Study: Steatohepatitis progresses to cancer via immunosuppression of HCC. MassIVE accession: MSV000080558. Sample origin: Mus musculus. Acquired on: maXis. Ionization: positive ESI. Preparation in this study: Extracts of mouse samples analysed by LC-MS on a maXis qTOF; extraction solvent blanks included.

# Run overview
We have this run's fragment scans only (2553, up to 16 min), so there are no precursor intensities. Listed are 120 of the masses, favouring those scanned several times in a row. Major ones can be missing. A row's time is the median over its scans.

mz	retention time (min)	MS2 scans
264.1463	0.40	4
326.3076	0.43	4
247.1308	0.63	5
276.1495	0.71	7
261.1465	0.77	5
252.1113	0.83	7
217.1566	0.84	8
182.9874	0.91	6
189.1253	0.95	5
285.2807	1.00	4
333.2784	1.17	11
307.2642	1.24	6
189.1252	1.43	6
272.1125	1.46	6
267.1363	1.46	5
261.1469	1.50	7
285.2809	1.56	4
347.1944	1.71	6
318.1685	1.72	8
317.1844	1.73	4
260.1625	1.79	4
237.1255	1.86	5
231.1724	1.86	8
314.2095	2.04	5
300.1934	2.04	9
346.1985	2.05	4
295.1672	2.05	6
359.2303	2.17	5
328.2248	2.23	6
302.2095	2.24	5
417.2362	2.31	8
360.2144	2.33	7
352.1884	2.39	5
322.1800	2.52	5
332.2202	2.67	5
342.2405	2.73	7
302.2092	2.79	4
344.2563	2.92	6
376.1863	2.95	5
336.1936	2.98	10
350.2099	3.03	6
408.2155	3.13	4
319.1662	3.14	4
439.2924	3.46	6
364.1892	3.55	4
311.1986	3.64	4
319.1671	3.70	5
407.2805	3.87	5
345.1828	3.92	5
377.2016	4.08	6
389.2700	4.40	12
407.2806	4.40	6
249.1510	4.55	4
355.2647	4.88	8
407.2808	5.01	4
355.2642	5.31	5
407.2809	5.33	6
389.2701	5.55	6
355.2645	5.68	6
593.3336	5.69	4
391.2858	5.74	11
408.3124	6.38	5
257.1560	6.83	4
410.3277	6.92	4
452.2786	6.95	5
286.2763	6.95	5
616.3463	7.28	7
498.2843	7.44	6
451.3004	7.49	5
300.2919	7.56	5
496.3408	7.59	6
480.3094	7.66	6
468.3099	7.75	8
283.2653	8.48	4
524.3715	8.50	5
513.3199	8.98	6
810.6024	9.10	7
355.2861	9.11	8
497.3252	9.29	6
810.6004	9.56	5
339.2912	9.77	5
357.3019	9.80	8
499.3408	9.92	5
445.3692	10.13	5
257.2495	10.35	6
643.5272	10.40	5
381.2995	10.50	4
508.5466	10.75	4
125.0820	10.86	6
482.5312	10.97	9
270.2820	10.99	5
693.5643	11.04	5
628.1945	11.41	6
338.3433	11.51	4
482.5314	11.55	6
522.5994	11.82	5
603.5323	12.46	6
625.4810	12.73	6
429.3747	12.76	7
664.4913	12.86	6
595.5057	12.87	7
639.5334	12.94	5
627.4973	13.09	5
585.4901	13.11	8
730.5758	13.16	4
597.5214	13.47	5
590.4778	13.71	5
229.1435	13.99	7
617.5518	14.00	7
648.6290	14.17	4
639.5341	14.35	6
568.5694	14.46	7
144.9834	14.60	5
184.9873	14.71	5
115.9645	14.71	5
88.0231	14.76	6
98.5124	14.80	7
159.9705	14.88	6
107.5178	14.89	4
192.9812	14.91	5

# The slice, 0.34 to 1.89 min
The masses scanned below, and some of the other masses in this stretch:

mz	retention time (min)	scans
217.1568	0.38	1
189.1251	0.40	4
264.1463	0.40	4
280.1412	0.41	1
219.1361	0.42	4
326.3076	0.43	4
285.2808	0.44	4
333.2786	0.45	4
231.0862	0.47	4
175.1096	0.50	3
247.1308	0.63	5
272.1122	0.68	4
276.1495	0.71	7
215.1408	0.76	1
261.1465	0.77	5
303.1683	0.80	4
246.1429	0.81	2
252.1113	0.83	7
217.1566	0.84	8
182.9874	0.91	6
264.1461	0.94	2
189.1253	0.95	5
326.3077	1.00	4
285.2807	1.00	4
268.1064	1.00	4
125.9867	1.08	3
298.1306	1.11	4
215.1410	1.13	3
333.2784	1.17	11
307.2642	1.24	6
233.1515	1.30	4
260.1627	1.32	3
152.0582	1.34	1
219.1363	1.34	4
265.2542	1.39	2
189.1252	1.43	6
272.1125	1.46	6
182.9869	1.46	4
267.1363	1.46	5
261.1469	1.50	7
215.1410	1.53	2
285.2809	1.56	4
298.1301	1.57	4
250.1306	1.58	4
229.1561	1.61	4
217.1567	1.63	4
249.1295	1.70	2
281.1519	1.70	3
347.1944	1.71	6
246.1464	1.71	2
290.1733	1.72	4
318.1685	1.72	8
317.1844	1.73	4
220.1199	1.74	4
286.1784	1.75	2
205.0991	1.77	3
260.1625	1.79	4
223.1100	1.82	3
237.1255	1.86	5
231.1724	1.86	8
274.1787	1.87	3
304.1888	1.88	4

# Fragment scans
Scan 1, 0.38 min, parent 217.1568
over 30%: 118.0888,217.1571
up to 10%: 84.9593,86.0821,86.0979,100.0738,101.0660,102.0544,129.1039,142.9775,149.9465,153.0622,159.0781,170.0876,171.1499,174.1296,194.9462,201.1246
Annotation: Tentative composition C10H21N2O3+. This scan alone may not settle the call.

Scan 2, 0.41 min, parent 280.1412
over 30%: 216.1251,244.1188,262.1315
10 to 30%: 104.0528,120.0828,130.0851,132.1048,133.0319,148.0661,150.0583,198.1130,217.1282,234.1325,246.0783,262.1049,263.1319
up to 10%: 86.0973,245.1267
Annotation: Likely formula C11H21NO7 ([M+H]+, ion C11H22NO7+). Class: Carboxylic acids and derivatives.
Ranked candidates for C11H21NO7 [M+H]+:
  N-(1-Deoxy-1-fructosyl)valine, CC(C)C(NCC1(O)OC(CO)C(O)C1O)C(=O)O (0.22)
  CC(C)C(NCC(=O)C(O)C(O)C(O)CO)C(=O)O (0.12)
  N-(1-deoxy-fructopyranos-1-yl)-valine betaine, CC(C)C(NCC1(O)OCC(O)C(O)C1O)C(=O)O (0.09)
  CC(C)C(NC(C=O)C(O)C(O)C(O)CO)C(=O)O (0.07)
  other (0.50)
Annotated peaks:
  m/z 86.0973 C5H12N+
  m/z 120.0828 C8H10N+
  m/z 130.0851 C6H12NO2+
  m/z 198.1130 C10H16NO3+
  m/z 216.1251 C10H18NO4+
  m/z 234.1325 C10H20NO5+
  m/z 244.1188 C11H18NO5+
  m/z 262.1315 C11H20NO6+

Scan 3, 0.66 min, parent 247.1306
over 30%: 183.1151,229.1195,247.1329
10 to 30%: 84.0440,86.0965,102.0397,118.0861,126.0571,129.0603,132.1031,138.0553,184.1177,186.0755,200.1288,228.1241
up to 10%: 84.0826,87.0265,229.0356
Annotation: Tentative composition C10H19N2O5+.
Ranked candidates for C10H18N2O5 [M+H]+:
  Asp-Ile, CCC(C)C(NC(=O)C(N)CC(=O)O)C(=O)O (0.05)
  aspartylleucine, CC(C)CC(NC(=O)C(N)CC(=O)O)C(=O)O (0.05)
  other (0.90)
Annotated peaks:
  m/z 84.0440 C4H6NO+
  m/z 84.0826 C5H10N+
  m/z 86.0965 C5H12N+
  m/z 118.0861 C5H12NO2+
  m/z 126.0571 C6H8NO2+
  m/z 132.1031 C6H14NO2+
  m/z 138.0553 C7H8NO2+
  m/z 183.1151 C9H15N2O2+
  m/z 186.0755 C8H12NO4+
  m/z 229.1195 C10H17N2O4+

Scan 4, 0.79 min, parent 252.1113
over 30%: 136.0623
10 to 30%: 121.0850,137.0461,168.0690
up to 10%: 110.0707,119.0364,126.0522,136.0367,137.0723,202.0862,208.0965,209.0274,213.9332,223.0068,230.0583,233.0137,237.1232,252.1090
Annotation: Likely formula C10H13N5O3 ([M+H]+, ion C10H14N5O3+).
Ranked candidates for C10H13N5O3 [M+H]+:
  cordycepin, Nc1ncnc2c1ncn2C1OC(CO)CC1O (0.10)
  Oxetanocin A, Nc1ncnc2c1ncn2C1OC(CO)C1CO (0.05)
  5'-deoxyadenosine, CC1OC(n2cnc3c(N)ncnc32)C(O)C1O (0.03)
  other (0.82)
Annotated peaks:
  m/z 110.0707 C5H8N3+
  m/z 119.0364 C5H3N4+
  m/z 136.0623 C5H6N5+
  m/z 137.0461 C5H5N4O+
  m/z 137.0723 C7H9N2O+
  m/z 252.1090 C10H14N5O3+ (precursor)

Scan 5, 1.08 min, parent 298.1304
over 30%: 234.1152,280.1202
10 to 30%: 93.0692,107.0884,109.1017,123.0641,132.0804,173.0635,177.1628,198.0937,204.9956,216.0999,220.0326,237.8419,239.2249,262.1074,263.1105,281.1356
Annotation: Tentative composition C14H20NO6+.
Ranked candidates for C14H19NO6 [M+H]+:
  COc1ccc(C=NC2C(O)OC(CO)C(O)C2O)cc1 (0.14)
  CC1=C(C(=O)O)C(CCCCC(=O)O)C(C(=O)O)=C(C)N1 (0.03)
  other (0.83)
Annotated peaks:
  m/z 93.0692 C7H9+
  m/z 109.1017 C8H13+
  m/z 123.0641 C4H11O4+
  m/z 132.0804 C9H10N+
  m/z 198.0937 C13H12NO+
  m/z 234.1152 C13H16NO3+
  m/z 262.1074 C14H16NO4+
  m/z 280.1202 C14H18NO5+

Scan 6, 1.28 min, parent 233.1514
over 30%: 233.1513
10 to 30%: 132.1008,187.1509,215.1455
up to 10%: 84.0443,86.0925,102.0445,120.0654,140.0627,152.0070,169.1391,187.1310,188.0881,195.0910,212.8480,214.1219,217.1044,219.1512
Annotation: Tentative composition C10H21N2O4+.

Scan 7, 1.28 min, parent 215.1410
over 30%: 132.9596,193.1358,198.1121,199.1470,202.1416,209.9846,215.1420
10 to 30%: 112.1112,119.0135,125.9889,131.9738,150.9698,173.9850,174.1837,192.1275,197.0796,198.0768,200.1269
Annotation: Ion formula C10H19N2O3+; adduct and structure open. This scan alone may not settle the call. Much of the strong signal is not assigned to this ion.

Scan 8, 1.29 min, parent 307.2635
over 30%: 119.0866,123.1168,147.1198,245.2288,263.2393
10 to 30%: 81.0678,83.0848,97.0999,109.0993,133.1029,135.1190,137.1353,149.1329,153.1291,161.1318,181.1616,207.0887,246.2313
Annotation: Ion formula C20H35O2+; adduct and structure open. Class: Fatty Acyls.
Annotated peaks:
  m/z 83.0848 C6H11+
  m/z 97.0999 C7H13+
  m/z 119.0866 C9H11+
  m/z 123.1168 C9H15+
  m/z 133.1029 C10H13+
  m/z 135.1190 C10H15+
  m/z 149.1329 C11H17+
  m/z 153.1291 C10H17O+
  m/z 161.1318 C12H17+
  m/z 245.2288 C18H29+
  m/z 263.2393 C18H31O+

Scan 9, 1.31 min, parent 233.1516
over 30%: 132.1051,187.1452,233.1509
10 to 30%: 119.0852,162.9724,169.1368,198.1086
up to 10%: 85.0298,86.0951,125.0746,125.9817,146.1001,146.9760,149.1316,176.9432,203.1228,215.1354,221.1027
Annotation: Likely formula C10H20N2O4 ([M+H]+, ion C10H21N2O4+).

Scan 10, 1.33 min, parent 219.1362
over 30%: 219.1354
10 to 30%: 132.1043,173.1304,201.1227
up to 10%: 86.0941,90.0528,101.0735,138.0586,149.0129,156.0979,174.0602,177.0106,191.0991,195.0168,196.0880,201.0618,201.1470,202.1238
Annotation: Likely formula C9H18N2O4 ([M+H]+, ion C9H19N2O4+).

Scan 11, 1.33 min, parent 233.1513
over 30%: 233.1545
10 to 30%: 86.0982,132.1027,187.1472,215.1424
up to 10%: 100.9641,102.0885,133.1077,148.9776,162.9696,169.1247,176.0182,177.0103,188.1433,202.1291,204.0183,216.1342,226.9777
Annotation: Fragments with one fitting formula: 169.1247 C10H17O2+, 86.0982 C5H12N+. Often a marker: 86.0982 (leucine or isoleucine immonium); isomers are possible.

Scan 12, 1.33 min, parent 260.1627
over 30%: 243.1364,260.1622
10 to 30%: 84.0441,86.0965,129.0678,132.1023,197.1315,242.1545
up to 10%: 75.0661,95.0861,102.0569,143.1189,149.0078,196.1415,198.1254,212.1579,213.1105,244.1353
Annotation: Tentative composition C11H22N3O4+.
Ranked candidates:
  Pyroglutamylleucine, CC(C)CC(NC(=O)C1CCC(=O)N1)C(=O)O as [M+NH4]+ (0.21)
  CC(C)CC(N)C(=O)OC(=O)C(N)CCC(N)=O as [M+H]+ (0.06)
  other (0.73)
Annotated peaks:
  m/z 84.0441 C4H6NO+
  m/z 86.0965 C5H12N+
  m/z 95.0861 C7H11+
  m/z 102.0569 C4H8NO2+
  m/z 129.0678 C5H9N2O2+
  m/z 132.1023 C6H14NO2+
  m/z 143.1189 C7H15N2O+
  m/z 198.1254 C9H16N3O2+
  m/z 243.1364 C11H19N2O4+
  m/z 260.1622 C11H22N3O4+ (precursor)

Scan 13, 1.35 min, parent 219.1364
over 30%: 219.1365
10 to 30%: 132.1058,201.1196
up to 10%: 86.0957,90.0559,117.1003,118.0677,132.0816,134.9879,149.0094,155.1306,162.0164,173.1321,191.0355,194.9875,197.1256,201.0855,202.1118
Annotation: Ion formula C9H19N2O4+; adduct and structure open. This scan alone may not settle the call.

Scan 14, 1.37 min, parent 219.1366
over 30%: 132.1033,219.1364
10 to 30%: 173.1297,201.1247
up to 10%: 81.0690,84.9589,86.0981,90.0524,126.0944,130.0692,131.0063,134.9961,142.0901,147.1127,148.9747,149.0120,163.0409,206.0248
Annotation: Likely formula C9H18N2O4 ([M+H]+, ion C9H19N2O4+). Class: Carboxylic acids and derivatives.
Ranked candidates for C9H18N2O4 [M+H]+:
  Serylleucine, CC(C)CC(NC(=O)C(N)CO)C(=O)O (0.20)
  CC(C)CC(NC(=O)C(O)CN)C(=O)O (0.12)
  other (0.68)
Annotated peaks:
  m/z 81.0690 C6H9+
  m/z 86.0981 C5H12N+
  m/z 132.1033 C6H14NO2+
  m/z 147.1127 C6H15N2O2+
  m/z 173.1297 C8H17N2O2+
  m/z 201.1247 C9H17N2O3+
  m/z 219.1364 C9H19N2O4+ (precursor)

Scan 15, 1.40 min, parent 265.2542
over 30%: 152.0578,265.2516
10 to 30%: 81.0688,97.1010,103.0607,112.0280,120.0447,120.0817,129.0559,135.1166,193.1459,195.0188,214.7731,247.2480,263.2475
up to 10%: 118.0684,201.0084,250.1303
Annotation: Fragments with one fitting formula: 97.1010 C7H13+.

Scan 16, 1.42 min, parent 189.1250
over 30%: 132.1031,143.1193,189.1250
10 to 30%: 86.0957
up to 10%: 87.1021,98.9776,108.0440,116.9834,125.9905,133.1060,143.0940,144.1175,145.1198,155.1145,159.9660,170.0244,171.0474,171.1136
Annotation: Likely formula C8H16N2O3 ([M+H]+, ion C8H17N2O3+). Class: Carboxylic acids and derivatives.
Ranked candidates for C8H16N2O3 [M+H]+:
  Gly-Ile, CCC(C)C(NC(=O)CN)C(=O)O (0.15)
  Gly-Leu, CC(C)CC(NC(=O)CN)C(=O)O (0.12)
  other (0.73)
Annotated peaks:
  m/z 86.0957 C5H12N+
  m/z 132.1031 C6H14NO2+
  m/z 143.1193 C7H15N2O+
  m/z 171.1136 C8H15N2O2+
  m/z 189.1250 C8H17N2O3+ (precursor)

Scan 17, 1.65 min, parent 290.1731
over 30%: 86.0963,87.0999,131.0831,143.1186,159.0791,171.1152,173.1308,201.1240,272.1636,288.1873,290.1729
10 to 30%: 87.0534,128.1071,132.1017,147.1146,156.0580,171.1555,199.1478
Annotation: Likely formula C12H23N3O5 ([M+H]+, ion C12H24N3O5+).
Ranked candidates for C12H23N3O5 [M+H]+:
  Gly-Ile-Thr, CCC(C)C(NC(=O)CN)C(=O)NC(C(=O)O)C(C)O (0.08)
  Gly-Leu-Thr, CC(C)CC(NC(=O)CN)C(=O)NC(C(=O)O)C(C)O (0.04)
  other (0.88)
Annotated peaks:
  m/z 86.0963 C5H12N+
  m/z 128.1071 C7H14NO+
  m/z 131.0831 C5H11N2O2+
  m/z 132.1017 C6H14NO2+
  m/z 143.1186 C7H15N2O+
  m/z 147.1146 C6H15N2O2+
  m/z 171.1152 C8H15N2O2+
  m/z 173.1308 C8H17N2O2+
  m/z 201.1240 C9H17N2O3+
  m/z 272.1636 C12H22N3O4+
  m/z 290.1729 C12H24N3O5+ (precursor)

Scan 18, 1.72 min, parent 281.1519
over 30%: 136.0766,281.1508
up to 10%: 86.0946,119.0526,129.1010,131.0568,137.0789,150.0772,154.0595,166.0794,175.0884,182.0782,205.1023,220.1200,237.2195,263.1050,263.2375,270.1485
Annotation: Likely formula C14H20N2O4 ([M+H]+, ion C14H21N2O4+). Class: Carboxylic acids and derivatives.
Annotated peaks:
  m/z 129.1010 C6H13N2O+
  m/z 136.0766 C8H10NO+
  m/z 150.0772 C5H12NO4+
  m/z 175.0884 C10H11N2O+
  m/z 281.1508 C14H21N2O4+ (precursor)

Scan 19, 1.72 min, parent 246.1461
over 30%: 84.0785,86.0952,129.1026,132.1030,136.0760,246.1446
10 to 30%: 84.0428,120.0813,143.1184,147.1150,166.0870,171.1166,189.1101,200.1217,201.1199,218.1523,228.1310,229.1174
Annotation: Likely formula C10H19N3O4 ([M+H]+, ion C10H20N3O4+). Class: Carboxylic acids and derivatives.
Ranked candidates for C10H19N3O4 [M+H]+:
  Gly-Gly-Ile, CCC(C)C(NC(=O)CNC(=O)CN)C(=O)O (0.38)
  Gly-Gly-Leu, CC(C)CC(NC(=O)CNC(=O)CN)C(=O)O (0.05)
  other (0.57)
Annotated peaks:
  m/z 84.0428 C4H6NO+
  m/z 86.0952 C5H12N+
  m/z 120.0813 C8H10N+
  m/z 129.1026 C6H13N2O+
  m/z 132.1030 C6H14NO2+
  m/z 136.0760 C8H10NO+
  m/z 143.1184 C7H15N2O+
  m/z 147.1150 C6H15N2O2+
  m/z 166.0870 C9H12NO2+
  m/z 218.1523 C9H20N3O3+
  m/z 229.1174 C10H17N2O4+
  m/z 246.1446 C10H20N3O4+ (precursor)

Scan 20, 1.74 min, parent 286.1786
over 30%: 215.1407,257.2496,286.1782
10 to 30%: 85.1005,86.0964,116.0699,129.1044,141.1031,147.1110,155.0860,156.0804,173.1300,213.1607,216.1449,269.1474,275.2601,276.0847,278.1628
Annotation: Tentative composition C13H24N3O4+. This scan alone may not settle the call.
Ranked candidates for C13H23N3O4 [M+H]+:
  CC(C)CC(N)C(=O)NCC(=O)N1CCCC1C(=O)O (0.16)
  Ile-Gly-Pro, CCC(C)C(N)C(=O)NCC(=O)N1CCCC1C(=O)O (0.10)
  Gly-Leu-Pro, CC(C)CC(NC(=O)CN)C(=O)N1CCCC1C(=O)O (0.05)
  Gly-Ile-Pro, CCC(C)C(NC(=O)CN)C(=O)N1CCCC1C(=O)O (0.03)
  other (0.66)
Annotated peaks:
  m/z 85.1005 C6H13+
  m/z 86.0964 C5H12N+
  m/z 116.0699 C5H10NO2+
  m/z 129.1044 C6H13N2O+
  m/z 141.1031 C7H13N2O+
  m/z 155.0860 C12H11+
  m/z 156.0804 C11H10N+
  m/z 173.1300 C8H17N2O2+
  m/z 213.1607 C11H21N2O2+
  m/z 215.1407 C10H19N2O3+
  m/z 269.1474 C13H21N2O4+
  m/z 286.1782 C13H24N3O4+ (precursor)

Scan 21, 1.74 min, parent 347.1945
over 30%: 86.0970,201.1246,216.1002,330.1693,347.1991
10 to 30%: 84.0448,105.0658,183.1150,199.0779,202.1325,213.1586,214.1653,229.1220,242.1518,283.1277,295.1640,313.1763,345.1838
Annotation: Formula candidates: C14H27N4O6+ 0.37. Losses from the precursor: NH3 to 330.1693. Fragments with one fitting formula: 86.0970 C5H12N+. Often a marker: 86.0970 (leucine or isoleucine immonium); isomers are possible.

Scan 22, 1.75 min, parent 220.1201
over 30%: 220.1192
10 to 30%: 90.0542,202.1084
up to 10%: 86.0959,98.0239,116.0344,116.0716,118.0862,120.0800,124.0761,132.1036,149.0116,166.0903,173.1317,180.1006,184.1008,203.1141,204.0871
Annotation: Likely pantothenic acid, CC(C)(CO)C(O)C(=O)NCCC(=O)O (C9H17NO5, [M+H]+). Class: Organooxygen compounds.
Ranked candidates for C9H17NO5 [M+H]+:
  pantothenic acid, CC(C)(CO)C(O)C(=O)NCCC(=O)O (0.84)
  other (0.16)
Annotated peaks:
  m/z 86.0959 C5H12N+
  m/z 90.0542 C3H8NO2+
  m/z 98.0239 C4H4NO2+
  m/z 116.0344 C4H6NO3+ from *C(=O)NCCC(=O)O
  m/z 116.0716 C5H10NO2+
  m/z 118.0862 C5H12NO2+
  m/z 120.0800 C8H10N+
  m/z 124.0761 C7H10NO+
  m/z 132.1036 C6H14NO2+
  m/z 202.1084 C9H16NO4+
  m/z 204.0871 C8H14NO5+
  m/z 220.1192 C9H18NO5+ (precursor)

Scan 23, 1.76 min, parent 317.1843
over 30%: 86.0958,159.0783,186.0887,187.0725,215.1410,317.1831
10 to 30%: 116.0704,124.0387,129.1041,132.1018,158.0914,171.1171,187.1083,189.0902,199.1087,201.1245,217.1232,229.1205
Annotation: Tentative composition C13H25N4O5+. This scan alone may not settle the call.
Annotated peaks:
  m/z 86.0958 C5H12N+
  m/z 116.0704 C5H10NO2+
  m/z 124.0387 C6H6NO2+
  m/z 129.1041 C6H13N2O+
  m/z 132.1018 C6H14NO2+
  m/z 158.0914 C6H12N3O2+
  m/z 159.0783 C6H11N2O3+
  m/z 186.0887 C7H12N3O3+
  m/z 187.0725 C7H11N2O4+
  m/z 187.1083 C8H15N2O3+
  m/z 199.1087 C9H15N2O3+
  m/z 201.1245 C9H17N2O3+
  m/z 215.1410 C10H19N2O3+
  m/z 229.1205 C10H17N2O4+
  m/z 317.1831 C13H25N4O5+ (precursor)

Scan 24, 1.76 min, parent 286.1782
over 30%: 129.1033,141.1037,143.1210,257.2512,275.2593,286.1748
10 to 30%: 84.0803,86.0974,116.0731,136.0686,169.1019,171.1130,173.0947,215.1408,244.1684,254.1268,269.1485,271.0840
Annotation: Ion formula C13H24N3O4+; adduct and structure open. This scan alone may not settle the call.

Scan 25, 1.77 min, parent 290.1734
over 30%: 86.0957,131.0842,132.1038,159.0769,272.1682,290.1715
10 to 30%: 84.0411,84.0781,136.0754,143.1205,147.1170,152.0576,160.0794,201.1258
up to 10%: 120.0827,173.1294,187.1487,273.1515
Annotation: Likely formula C12H23N3O5 ([M+H]+, ion C12H24N3O5+). This scan alone may not settle the call.
Annotated peaks:
  m/z 86.0957 C5H12N+
  m/z 120.0827 C8H10N+
  m/z 131.0842 C10H11+
  m/z 132.1038 C6H14NO2+
  m/z 136.0754 C8H10NO+
  m/z 147.1170 C11H15+
  m/z 152.0576 C4H10NO5+
  m/z 159.0769 C6H11N2O3+
  m/z 173.1294 C8H17N2O2+
  m/z 201.1258 C9H17N2O3+
  m/z 290.1715 C12H24N3O5+ (precursor)

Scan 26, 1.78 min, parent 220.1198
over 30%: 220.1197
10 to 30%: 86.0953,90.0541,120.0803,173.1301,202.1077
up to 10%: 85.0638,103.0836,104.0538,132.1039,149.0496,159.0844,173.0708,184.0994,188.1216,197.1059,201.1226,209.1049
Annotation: Likely formula C9H17NO5 ([M+H]+, ion C9H18NO5+).
Ranked candidates for C9H17NO5 [M+H]+:
  pantothenic acid, CC(C)(CO)C(O)C(=O)NCCC(=O)O (0.35)
  2-[(2,4-dihydroxy-3,3-dimethylbutanoyl)amino]propanoic acid, CC(NC(=O)C(O)C(C)(C)CO)C(=O)O (0.04)
  Hyacinthacine c4, CC1C(O)C(O)C2C(O)C(O)C(CO)N12 (0.04)
  other (0.57)
Annotated peaks:
  m/z 85.0638 C5H9O+
  m/z 86.0953 C5H12N+
  m/z 90.0541 C3H8NO2+
  m/z 120.0803 C8H10N+
  m/z 132.1039 C6H14NO2+
  m/z 184.0994 C9H14NO3+
  m/z 202.1077 C9H16NO4+
  m/z 220.1197 C9H18NO5+ (precursor)

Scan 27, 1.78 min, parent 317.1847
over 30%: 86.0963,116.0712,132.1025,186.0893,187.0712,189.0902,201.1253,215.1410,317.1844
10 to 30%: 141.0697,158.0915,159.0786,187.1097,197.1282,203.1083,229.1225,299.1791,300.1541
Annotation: Tentative composition C13H25N4O5+. This scan alone may not settle the call.
Annotated peaks:
  m/z 86.0963 C5H12N+
  m/z 116.0712 C5H10NO2+
  m/z 132.1025 C6H14NO2+
  m/z 141.0697 C11H9+
  m/z 158.0915 C6H12N3O2+
  m/z 159.0786 C6H11N2O3+
  m/z 187.0712 C7H11N2O4+
  m/z 187.1097 C8H15N2O3+
  m/z 197.1282 C10H17N2O2+
  m/z 201.1253 C9H17N2O3+
  m/z 215.1410 C10H19N2O3+
  m/z 300.1541 C13H22N3O5+
  m/z 317.1844 C13H25N4O5+ (precursor)

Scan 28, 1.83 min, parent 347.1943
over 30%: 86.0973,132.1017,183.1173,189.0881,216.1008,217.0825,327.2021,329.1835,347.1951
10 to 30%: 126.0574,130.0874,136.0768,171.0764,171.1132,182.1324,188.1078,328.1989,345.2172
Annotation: Tentative composition C14H27N4O6+. This scan alone may not settle the call.
Ranked candidates:
  Ser-Gln-Leu, CC(C)CC(NC(=O)C(CCC(N)=O)NC(=O)C(N)CO)C(=O)O as [M+H]+ (0.09)
  Ser-Gln-Ile, CCC(C)C(NC(=O)C(CCC(N)=O)NC(=O)C(N)CO)C(=O)O as [M+H]+ (0.04)
  COC(=O)C=CC(=O)NCC(NC(=O)C(N)CC(C)C)C(=O)O as [M+NH4]+ (0.03)
  other (0.84)
Annotated peaks:
  m/z 86.0973 C5H12N+
  m/z 130.0874 C6H12NO2+
  m/z 132.1017 C6H14NO2+
  m/z 136.0768 C8H10NO+
  m/z 171.0764 C7H11N2O3+
  m/z 171.1132 C8H15N2O2+
  m/z 188.1078 C12H14NO+
  m/z 189.0881 C7H13N2O4+
  m/z 217.0825 C8H13N2O5+
  m/z 329.1835 C14H25N4O5+
  m/z 347.1951 C14H27N4O6+ (precursor)

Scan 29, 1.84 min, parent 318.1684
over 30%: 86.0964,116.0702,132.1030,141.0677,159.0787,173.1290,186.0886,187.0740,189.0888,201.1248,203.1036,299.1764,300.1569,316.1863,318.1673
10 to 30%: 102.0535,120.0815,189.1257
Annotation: Tentative composition C13H24N3O6+.
Ranked candidates for C13H23N3O6 [M+H]+:
  Ala-Asp-Ile, CCC(C)C(NC(=O)C(CC(=O)O)NC(=O)C(C)N)C(=O)O (0.14)
  Asp-Ala-Ile, CCC(C)C(NC(=O)C(C)NC(=O)C(N)CC(=O)O)C(=O)O (0.10)
  Glu-Gly-Ile, CCC(C)C(NC(=O)CNC(=O)C(N)CCC(=O)O)C(=O)O (0.08)
  Gly-Glu-Ile, CCC(C)C(NC(=O)C(CCC(=O)O)NC(=O)CN)C(=O)O (0.07)
  Ala-Asp-Leu, CC(C)CC(NC(=O)C(CC(=O)O)NC(=O)C(C)N)C(=O)O (0.04)
  other (0.57)
Annotated peaks:
  m/z 86.0964 C5H12N+
  m/z 102.0535 C4H8NO2+
  m/z 116.0702 C5H10NO2+
  m/z 120.0815 C8H10N+
  m/z 132.1030 C6H14NO2+
  m/z 141.0677 C6H9N2O2+
  m/z 159.0787 C6H11N2O3+
  m/z 173.1290 C8H17N2O2+
  m/z 186.0886 C7H12N3O3+
  m/z 189.0888 C7H13N2O4+
  m/z 189.1257 C8H17N2O3+
  m/z 201.1248 C9H17N2O3+
  m/z 203.1036 C8H15N2O4+
  m/z 300.1569 C13H22N3O5+
  m/z 318.1673 C13H24N3O6+ (precursor)

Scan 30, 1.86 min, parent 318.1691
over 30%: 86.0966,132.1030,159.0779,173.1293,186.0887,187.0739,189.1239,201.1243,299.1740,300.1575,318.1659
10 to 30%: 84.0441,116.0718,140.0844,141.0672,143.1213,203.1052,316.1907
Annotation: Likely formula C13H23N3O6 ([M+H]+, ion C13H24N3O6+). This scan alone may not settle the call.
Annotated peaks:
  m/z 84.0441 C4H6NO+
  m/z 86.0966 C5H12N+
  m/z 116.0718 C5H10NO2+
  m/z 132.1030 C6H14NO2+
  m/z 141.0672 C6H9N2O2+
  m/z 159.0779 C6H11N2O3+
  m/z 173.1293 C8H17N2O2+
  m/z 186.0887 C7H12N3O3+
  m/z 189.1239 C8H17N2O3+
  m/z 201.1243 C9H17N2O3+
  m/z 300.1575 C13H22N3O5+
  m/z 318.1659 C13H24N3O6+ (precursor)

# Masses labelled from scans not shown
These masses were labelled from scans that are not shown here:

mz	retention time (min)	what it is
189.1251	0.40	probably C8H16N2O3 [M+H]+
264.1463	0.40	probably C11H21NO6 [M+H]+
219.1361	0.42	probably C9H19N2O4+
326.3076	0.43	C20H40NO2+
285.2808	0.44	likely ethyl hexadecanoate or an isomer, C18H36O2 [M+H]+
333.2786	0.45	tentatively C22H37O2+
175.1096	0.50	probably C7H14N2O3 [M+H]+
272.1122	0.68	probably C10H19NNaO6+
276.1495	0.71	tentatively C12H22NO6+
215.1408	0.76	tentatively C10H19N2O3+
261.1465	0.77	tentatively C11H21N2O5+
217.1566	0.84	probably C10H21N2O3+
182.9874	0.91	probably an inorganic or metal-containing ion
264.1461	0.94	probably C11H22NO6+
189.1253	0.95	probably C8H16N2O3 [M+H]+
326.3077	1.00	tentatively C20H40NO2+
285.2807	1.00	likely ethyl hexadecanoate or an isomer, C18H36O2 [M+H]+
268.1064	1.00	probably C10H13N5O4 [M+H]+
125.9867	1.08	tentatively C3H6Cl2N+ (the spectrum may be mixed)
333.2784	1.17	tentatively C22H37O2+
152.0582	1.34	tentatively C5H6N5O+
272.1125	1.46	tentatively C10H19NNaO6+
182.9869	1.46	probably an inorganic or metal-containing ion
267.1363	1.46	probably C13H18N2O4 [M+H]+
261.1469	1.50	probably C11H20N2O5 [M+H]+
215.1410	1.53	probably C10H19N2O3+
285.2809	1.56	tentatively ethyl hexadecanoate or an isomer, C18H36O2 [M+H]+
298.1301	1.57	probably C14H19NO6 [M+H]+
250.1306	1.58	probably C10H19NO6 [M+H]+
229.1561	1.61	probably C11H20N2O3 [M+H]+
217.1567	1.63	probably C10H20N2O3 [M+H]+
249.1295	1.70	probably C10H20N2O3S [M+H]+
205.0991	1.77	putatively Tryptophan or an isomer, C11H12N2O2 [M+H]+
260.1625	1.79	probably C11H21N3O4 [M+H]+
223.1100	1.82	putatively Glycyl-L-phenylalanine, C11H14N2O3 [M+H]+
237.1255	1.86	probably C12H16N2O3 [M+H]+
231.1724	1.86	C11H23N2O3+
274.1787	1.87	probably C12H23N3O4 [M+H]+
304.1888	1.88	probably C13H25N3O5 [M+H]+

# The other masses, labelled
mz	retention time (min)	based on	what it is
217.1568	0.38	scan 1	tentatively C10H21N2O3+
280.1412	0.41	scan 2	probably C11H21NO7 [M+H]+
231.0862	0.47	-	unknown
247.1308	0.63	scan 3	tentatively C10H19N2O5+
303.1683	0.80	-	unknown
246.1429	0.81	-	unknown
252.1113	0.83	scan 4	probably C10H13N5O3 [M+H]+
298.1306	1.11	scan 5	tentatively C14H20NO6+
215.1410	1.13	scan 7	probably C10H19N2O3+ (the spectrum may be mixed)
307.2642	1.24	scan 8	C20H35O2+
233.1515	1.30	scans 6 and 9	probably C10H20N2O4 [M+H]+
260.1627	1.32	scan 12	tentatively C11H22N3O4+
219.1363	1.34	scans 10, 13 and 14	probably C9H18N2O4 [M+H]+
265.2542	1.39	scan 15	unknown
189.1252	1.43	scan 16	probably C8H16N2O3 [M+H]+
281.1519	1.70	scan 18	probably C14H20N2O4 [M+H]+
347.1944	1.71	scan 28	tentatively C14H27N4O6+
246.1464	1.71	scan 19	probably C10H19N3O4 [M+H]+
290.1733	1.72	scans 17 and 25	probably C12H23N3O5 [M+H]+
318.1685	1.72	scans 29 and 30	probably C13H23N3O6 [M+H]+
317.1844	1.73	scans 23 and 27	tentatively C13H25N4O5+
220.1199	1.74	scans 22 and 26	likely pantothenic acid, C9H17NO5 [M+H]+
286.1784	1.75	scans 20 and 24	tentatively C13H24N3O4+